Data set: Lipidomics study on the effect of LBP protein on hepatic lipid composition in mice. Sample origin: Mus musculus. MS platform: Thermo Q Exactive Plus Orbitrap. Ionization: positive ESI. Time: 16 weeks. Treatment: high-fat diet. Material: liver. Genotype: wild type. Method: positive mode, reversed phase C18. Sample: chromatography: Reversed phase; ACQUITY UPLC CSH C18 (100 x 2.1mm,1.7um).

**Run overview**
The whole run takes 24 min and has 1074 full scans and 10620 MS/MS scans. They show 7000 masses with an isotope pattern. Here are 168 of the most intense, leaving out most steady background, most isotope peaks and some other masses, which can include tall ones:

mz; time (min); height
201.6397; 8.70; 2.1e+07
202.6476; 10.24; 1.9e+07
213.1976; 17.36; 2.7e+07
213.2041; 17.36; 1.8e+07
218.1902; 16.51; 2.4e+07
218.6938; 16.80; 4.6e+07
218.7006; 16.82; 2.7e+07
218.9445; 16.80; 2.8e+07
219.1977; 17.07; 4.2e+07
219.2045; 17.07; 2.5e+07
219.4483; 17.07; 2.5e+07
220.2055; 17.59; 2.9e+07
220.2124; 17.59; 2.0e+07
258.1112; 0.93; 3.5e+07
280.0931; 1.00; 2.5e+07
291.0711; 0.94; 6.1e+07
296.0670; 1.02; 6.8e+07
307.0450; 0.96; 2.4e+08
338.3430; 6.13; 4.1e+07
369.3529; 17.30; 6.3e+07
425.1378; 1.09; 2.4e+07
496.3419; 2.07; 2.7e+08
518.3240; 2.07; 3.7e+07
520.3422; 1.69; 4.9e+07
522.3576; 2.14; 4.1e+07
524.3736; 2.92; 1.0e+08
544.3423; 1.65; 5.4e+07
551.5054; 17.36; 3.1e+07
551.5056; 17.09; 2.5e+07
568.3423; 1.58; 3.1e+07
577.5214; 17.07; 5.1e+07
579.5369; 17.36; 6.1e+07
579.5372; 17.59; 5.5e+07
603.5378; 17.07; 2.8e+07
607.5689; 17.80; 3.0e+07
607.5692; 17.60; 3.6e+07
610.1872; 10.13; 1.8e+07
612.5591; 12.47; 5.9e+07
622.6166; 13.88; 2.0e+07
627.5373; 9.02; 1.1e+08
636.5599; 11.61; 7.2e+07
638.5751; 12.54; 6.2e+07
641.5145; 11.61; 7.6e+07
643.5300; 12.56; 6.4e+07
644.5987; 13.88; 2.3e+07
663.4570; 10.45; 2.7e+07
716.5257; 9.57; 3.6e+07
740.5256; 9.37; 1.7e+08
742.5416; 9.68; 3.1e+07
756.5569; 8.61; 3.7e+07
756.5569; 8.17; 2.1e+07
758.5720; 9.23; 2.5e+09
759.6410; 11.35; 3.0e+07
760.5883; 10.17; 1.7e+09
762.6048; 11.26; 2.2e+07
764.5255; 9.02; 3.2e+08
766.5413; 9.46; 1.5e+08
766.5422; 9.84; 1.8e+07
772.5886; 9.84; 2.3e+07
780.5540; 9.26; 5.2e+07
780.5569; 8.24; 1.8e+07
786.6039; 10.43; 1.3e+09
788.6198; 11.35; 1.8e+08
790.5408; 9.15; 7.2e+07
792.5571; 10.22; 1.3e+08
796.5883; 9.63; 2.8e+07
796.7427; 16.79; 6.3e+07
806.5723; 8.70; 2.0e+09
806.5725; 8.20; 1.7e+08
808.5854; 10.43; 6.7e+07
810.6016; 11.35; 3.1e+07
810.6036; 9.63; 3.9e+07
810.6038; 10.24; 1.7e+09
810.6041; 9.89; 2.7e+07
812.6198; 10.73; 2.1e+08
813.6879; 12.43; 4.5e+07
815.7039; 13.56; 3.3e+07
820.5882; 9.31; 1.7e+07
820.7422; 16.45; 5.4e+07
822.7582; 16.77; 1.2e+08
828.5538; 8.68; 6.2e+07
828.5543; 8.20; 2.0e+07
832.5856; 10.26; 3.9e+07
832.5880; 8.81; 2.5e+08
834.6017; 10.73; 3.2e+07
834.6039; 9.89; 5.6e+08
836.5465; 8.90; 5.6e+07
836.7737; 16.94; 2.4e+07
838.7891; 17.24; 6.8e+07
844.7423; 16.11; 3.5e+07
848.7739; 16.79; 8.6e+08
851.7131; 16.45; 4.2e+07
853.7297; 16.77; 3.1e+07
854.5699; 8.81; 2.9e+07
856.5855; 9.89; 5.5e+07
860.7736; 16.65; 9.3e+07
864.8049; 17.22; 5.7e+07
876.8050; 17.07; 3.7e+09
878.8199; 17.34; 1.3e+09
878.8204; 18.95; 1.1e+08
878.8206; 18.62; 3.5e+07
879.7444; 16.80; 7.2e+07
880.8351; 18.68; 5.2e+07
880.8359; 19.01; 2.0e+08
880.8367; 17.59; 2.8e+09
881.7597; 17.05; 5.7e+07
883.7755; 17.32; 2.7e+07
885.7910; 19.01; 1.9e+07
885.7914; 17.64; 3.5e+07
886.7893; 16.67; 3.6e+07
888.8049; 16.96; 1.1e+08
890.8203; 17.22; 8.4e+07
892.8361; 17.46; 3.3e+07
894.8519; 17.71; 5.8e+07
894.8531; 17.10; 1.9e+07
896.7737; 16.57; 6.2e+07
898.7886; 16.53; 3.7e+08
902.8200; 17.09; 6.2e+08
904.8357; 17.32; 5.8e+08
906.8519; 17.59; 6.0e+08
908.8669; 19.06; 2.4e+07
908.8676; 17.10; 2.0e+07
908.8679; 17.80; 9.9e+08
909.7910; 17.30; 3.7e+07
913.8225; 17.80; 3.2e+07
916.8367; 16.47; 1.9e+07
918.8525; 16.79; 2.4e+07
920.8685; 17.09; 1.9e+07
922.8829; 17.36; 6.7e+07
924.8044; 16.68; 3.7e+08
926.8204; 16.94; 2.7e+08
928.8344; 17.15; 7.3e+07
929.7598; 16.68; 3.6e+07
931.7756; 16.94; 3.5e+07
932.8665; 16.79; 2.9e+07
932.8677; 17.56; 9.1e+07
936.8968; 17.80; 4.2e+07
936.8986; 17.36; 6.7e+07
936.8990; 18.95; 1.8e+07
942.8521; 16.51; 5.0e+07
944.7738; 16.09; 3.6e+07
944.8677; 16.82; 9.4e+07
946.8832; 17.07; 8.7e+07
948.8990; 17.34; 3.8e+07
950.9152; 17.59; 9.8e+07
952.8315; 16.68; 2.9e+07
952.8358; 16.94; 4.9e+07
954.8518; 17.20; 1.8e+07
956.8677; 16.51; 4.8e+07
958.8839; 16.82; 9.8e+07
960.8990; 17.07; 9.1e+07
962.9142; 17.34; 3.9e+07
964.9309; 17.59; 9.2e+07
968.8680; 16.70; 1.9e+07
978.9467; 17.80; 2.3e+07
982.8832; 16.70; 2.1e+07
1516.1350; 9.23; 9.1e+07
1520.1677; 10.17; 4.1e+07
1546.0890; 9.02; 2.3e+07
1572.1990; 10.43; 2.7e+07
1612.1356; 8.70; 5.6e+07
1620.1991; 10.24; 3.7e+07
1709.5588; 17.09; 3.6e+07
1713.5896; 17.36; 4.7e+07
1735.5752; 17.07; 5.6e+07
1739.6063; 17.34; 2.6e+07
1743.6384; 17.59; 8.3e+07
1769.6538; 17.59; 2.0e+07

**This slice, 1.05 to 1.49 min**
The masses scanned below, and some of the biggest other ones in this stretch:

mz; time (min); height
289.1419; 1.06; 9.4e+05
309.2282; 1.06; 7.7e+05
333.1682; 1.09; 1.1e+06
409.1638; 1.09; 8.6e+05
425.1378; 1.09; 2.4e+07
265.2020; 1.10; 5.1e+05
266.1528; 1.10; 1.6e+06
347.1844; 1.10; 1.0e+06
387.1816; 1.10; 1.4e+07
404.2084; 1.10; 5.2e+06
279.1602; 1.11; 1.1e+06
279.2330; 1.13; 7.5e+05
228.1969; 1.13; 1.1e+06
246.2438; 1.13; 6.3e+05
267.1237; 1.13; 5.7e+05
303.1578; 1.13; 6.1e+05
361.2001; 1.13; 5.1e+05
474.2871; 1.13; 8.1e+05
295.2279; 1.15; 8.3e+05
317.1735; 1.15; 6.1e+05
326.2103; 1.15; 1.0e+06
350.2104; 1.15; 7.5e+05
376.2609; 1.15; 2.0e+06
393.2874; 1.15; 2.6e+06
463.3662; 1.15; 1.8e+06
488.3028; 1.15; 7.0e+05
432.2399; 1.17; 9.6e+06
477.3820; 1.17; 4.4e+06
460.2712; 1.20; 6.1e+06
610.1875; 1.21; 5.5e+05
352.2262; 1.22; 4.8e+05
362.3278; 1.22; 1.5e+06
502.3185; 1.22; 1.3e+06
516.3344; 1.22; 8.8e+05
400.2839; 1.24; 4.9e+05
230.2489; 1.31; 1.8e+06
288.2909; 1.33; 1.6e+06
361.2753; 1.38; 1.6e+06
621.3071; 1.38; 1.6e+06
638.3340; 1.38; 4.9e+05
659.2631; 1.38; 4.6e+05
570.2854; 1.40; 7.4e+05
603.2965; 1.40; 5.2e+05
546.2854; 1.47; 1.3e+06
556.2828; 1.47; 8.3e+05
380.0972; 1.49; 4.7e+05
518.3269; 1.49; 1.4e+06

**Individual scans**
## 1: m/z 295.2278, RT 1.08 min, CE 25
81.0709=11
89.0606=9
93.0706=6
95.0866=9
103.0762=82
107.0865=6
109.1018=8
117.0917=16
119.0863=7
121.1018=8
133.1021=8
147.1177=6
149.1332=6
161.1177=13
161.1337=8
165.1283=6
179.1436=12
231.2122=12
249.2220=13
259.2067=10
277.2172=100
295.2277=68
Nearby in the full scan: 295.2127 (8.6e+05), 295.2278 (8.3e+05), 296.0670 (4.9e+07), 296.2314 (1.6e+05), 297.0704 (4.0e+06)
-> The ion is C18H31O3+. The spectrum may be mixed.
Assigned peaks:
81.0709 = C6H9+
93.0706 = C7H9+
95.0866 = C7H11+
103.0762 = C5H11O2+
107.0865 = C8H11+
109.1018 = C8H13+
117.0917 = C6H13O2+
119.0863 = C9H11+
121.1018 = C9H13+
133.1021 = C10H13+
147.1177 = C11H15+
149.1332 = C11H17+
161.1177 = C8H17O3+
161.1337 = C12H17+
165.1283 = C11H17O+
179.1436 = C12H19O+
231.2122 = C17H27+ (CH2O2 + H2O lost)
295.2277 = C18H31O3+ (precursor)

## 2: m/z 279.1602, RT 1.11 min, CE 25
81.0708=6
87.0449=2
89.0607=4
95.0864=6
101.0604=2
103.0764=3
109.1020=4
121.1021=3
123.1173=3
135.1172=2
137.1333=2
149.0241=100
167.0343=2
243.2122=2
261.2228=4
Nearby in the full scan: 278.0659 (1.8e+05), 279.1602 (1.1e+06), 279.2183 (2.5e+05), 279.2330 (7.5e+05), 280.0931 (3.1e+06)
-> Likely formula C16H22O4 ([M+H]+, ion C16H23O4+). Likely class: Benzene and substituted derivatives.
Assigned peaks:
81.0708 = C6H9+
95.0864 = C7H11+
109.1020 = C8H13+
149.0241 = C8H5O3+

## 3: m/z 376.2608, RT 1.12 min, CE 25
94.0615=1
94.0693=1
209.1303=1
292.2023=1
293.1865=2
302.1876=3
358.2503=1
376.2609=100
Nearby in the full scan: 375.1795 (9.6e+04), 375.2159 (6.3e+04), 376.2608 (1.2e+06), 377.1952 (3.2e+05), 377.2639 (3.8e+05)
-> The ion is C21H34N3O3+.

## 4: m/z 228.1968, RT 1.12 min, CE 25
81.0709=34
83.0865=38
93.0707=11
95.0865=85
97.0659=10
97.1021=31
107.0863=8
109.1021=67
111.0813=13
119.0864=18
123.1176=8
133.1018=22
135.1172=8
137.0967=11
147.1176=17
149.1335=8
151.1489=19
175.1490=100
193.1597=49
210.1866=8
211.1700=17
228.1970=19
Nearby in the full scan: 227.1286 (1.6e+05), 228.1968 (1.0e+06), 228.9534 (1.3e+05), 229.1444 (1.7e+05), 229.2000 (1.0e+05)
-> The ion is C13H26NO2+.
Assigned peaks:
81.0709 = C6H9+
83.0865 = C6H11+
93.0707 = C7H9+
95.0865 = C7H11+
97.0659 = C6H9O+
97.1021 = C7H13+
107.0863 = C8H11+
109.1021 = C8H13+
111.0813 = C7H11O+
119.0864 = C9H11+
123.1176 = C9H15+
133.1018 = C10H13+
135.1172 = C10H15+
147.1176 = C11H15+
149.1335 = C11H17+
151.1489 = C11H19+ (C2H7NO2 lost)
175.1490 = C13H19+ (2 H2O + NH3 lost)
193.1597 = C13H21O+ (H2O + NH3 lost)
210.1866 = C13H24NO+ (H2O lost)
228.1970 = C13H26NO2+ (precursor)

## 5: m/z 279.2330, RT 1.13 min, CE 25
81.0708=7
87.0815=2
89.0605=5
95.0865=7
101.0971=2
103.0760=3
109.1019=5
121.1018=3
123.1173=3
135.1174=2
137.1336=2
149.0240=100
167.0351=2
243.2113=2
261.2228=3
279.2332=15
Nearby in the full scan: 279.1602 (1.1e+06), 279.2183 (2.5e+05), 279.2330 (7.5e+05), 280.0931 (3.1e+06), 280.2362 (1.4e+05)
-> The ion is C18H31O2+. Much of the strong signal is not assigned to this ion. The spectrum may be mixed.

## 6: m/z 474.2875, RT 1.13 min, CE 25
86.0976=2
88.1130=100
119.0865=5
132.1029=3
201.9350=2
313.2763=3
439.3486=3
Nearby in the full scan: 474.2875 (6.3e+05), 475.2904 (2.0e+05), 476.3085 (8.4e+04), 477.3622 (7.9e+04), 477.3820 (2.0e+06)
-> Best ion formula, uncertain: C27H40NO6+. This scan alone may not settle the call.
Assigned peaks:
88.1130 = C5H14N+
119.0865 = C9H11+

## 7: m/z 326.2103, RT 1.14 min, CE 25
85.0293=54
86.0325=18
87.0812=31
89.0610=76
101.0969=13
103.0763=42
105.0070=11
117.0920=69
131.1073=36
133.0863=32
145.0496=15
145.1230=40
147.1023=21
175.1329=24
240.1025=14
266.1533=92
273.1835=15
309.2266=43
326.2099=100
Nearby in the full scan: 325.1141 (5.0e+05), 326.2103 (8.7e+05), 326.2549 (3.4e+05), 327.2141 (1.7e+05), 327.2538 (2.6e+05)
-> Tentative formulas, best first: C14H33NO5P+ 0.15. Small ions: 117.0920 C6H13O2+, 103.0763 C5H11O2+, 101.0969 C6H13O+, 89.0610 C4H9O2+, 87.0812 C5H11O+, 85.0293 C4H5O2+. Often a marker: 89.0610 (polyethylene glycol unit); isomers are possible.

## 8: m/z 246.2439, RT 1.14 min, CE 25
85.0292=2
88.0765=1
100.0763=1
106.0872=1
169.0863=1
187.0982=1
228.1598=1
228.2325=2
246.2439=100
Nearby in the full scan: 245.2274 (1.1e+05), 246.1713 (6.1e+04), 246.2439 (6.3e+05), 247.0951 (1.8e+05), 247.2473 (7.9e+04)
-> The ion is C14H32NO2+.

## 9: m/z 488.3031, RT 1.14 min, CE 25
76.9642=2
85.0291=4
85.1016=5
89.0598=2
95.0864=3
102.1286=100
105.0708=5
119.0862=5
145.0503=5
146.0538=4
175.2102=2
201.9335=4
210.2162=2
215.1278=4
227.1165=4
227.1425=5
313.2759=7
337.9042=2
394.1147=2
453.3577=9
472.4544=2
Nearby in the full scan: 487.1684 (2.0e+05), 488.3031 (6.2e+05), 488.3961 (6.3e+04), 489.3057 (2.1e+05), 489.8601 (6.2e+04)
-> Best ion formula, uncertain: C28H42NO6+.
Assigned peaks:
85.0291 = C4H5O2+
85.1016 = C6H13+
102.1286 = C6H16N+
105.0708 = C8H9+
119.0862 = C9H11+
145.0503 = C6H9O4+
313.2759 = C19H37O3+

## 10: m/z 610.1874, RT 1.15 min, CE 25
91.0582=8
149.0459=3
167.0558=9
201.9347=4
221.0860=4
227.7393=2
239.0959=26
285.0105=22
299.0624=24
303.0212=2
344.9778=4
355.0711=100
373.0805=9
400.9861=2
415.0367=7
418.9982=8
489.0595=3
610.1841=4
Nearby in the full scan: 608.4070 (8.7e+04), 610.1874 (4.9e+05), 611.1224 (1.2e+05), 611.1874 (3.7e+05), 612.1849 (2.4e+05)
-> Reads as siloxane background ion.

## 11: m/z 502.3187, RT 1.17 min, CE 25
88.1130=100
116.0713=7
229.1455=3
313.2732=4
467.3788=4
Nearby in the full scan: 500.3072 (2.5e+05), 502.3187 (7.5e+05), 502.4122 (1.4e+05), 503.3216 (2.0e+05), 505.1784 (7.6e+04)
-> Level 4: C29H44NO6+.

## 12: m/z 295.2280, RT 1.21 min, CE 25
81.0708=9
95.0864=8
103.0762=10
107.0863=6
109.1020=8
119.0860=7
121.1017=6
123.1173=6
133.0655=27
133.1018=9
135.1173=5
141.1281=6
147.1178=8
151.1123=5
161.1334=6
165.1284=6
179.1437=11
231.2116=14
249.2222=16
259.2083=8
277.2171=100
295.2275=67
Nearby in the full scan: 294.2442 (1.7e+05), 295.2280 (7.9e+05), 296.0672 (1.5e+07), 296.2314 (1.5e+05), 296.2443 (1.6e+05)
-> The ion is C18H31O3+.

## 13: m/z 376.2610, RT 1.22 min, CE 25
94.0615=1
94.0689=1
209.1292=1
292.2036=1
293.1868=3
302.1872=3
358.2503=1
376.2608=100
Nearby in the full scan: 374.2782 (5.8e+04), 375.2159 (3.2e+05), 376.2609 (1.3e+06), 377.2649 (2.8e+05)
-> The ion is C21H34N3O3+. This scan alone may not settle the call.

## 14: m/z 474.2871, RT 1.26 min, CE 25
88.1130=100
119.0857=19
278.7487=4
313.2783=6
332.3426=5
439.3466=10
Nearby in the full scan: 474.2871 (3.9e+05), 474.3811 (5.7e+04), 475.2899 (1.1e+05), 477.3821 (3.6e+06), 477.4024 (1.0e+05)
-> Best ion formula, uncertain: C27H40NO6+. This scan alone may not settle the call.
Assigned peaks:
88.1130 = C5H14N+
119.0857 = C9H11+

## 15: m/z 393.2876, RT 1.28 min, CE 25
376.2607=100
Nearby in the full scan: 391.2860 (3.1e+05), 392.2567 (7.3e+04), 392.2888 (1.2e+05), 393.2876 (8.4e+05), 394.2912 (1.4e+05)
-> Best ion formula, uncertain: C21H37N4O3+. This scan alone may not settle the call.

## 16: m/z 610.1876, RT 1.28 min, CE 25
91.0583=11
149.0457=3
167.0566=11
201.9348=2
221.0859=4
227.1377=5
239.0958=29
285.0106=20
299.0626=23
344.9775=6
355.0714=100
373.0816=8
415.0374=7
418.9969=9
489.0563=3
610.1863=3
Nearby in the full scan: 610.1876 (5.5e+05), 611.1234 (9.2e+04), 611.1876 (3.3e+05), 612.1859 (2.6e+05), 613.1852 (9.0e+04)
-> Reads as siloxane background ion.

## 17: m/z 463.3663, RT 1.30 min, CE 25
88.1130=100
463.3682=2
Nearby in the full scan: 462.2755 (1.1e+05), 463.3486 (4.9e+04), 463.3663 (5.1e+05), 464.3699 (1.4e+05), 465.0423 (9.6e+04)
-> Tentative formulas, best first: C26H47N4O3+ 0.53. If right, neutral C26H46N4O3, [M+H]+. Small ions: 88.1130 C5H14N+.

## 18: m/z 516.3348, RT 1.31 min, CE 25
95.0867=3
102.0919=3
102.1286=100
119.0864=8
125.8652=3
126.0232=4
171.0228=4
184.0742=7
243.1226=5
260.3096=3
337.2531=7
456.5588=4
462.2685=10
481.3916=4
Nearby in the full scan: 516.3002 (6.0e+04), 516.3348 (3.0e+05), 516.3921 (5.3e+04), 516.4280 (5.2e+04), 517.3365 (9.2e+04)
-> Small ions: 119.0864 C9H11+, 102.1286 C6H16N+.

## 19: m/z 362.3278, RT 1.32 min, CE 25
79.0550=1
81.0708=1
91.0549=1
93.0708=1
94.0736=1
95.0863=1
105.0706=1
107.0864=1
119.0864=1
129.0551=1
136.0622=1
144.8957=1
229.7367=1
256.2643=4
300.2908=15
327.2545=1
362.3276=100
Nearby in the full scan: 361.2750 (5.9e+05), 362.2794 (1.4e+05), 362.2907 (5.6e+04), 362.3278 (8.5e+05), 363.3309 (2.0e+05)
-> The ion is C20H44NO4+. This scan alone may not settle the call.

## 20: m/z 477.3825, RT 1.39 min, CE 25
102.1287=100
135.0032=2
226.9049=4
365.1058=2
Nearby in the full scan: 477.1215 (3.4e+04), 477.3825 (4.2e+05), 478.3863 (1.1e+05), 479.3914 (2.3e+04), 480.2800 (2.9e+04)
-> Tentative formulas, best first: C27H49N4O3+ 0.25. Small ions: 102.1287 C6H16N+.

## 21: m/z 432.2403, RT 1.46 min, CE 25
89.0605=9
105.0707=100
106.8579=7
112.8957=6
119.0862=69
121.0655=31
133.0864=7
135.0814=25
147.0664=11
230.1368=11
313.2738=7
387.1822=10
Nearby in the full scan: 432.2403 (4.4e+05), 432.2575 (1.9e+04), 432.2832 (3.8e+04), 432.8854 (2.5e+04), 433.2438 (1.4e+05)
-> Best ion formula, uncertain: C24H34NO6+.
Assigned peaks:
105.0707 = C8H9+
119.0862 = C9H11+
121.0655 = C8H9O+
135.0814 = C9H11O+
147.0664 = C6H11O4+
387.1822 = C22H27O6+ (C2H7N lost)

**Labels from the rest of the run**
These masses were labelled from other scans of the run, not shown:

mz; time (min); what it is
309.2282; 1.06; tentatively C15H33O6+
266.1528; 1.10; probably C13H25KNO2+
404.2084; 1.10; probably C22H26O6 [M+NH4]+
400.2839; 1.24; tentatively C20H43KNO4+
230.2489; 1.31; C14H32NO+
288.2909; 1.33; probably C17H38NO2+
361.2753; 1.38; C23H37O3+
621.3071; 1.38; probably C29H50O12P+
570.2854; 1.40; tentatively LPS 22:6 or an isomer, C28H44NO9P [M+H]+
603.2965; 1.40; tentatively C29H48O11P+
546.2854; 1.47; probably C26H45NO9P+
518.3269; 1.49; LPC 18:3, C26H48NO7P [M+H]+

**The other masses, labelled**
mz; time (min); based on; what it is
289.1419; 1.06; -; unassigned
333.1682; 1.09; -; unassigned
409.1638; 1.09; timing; probably [M+Na]+ of the molecule that gives 404.2084 (C22H26O6)
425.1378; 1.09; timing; probably [M+K]+ of the molecule that gives 404.2084 (C22H26O6)
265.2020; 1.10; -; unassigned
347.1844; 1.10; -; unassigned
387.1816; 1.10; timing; probably [M+H]+ of the molecule that gives 404.2084 (C22H26O6)
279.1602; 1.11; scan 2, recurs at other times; probably C16H22O4 [M+H]+ (perhaps background, or a peak's tail)
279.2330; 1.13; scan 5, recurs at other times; probably C18H31O2+ (the spectrum may be mixed) (perhaps background, or a peak's tail)
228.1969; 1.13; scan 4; C13H26NO2+
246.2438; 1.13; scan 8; probably C14H32NO2+
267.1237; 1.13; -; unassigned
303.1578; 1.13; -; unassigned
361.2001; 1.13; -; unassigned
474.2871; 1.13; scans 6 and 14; tentatively C27H40NO6+
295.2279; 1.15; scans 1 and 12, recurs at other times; C18H31O3+ (the spectrum may be mixed) (perhaps background, or a peak's tail)
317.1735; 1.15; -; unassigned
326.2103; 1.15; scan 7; unassigned
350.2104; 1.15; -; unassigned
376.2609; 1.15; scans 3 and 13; probably C21H34N3O3+
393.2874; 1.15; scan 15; tentatively C21H37N4O3+
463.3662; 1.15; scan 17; unassigned
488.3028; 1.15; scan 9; tentatively C28H42NO6+
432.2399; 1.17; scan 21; tentatively C24H34NO6+
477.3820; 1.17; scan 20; unassigned
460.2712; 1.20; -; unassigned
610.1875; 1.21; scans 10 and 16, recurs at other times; probably a siloxane background ion (perhaps background, or a peak's tail)
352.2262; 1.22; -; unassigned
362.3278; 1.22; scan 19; probably C20H44NO4+
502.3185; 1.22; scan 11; C29H44NO6+
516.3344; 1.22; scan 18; unassigned
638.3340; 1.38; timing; probably [M+NH4]+ of the molecule that gives 621.3071 (C29H49O12P)
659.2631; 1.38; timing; probably [M+K]+ of the molecule that gives 621.3071 (C29H49O12P)
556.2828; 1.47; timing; probably [M+K]+ of the molecule that gives 518.3269 (LPC 18:3)
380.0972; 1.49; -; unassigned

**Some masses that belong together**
- At 1.10 min, 4 masses probably come from one molecule, C22H26O6: 404.2084 [M+NH4]+, 387.1816 [M+H]+, 409.1638 [M+Na]+ and 425.1378 [M+K]+.
- At 1.38 min, 3 masses probably come from one molecule, C29H49O12P: 621.3071 [M+H]+, 638.3340 [M+NH4]+ and 659.2631 [M+K]+.
- At 1.49 min, 2 masses probably come from one molecule, LPC 18:3 (C26H48NO7P): 518.3269 [M+H]+ and 556.2828 [M+K]+.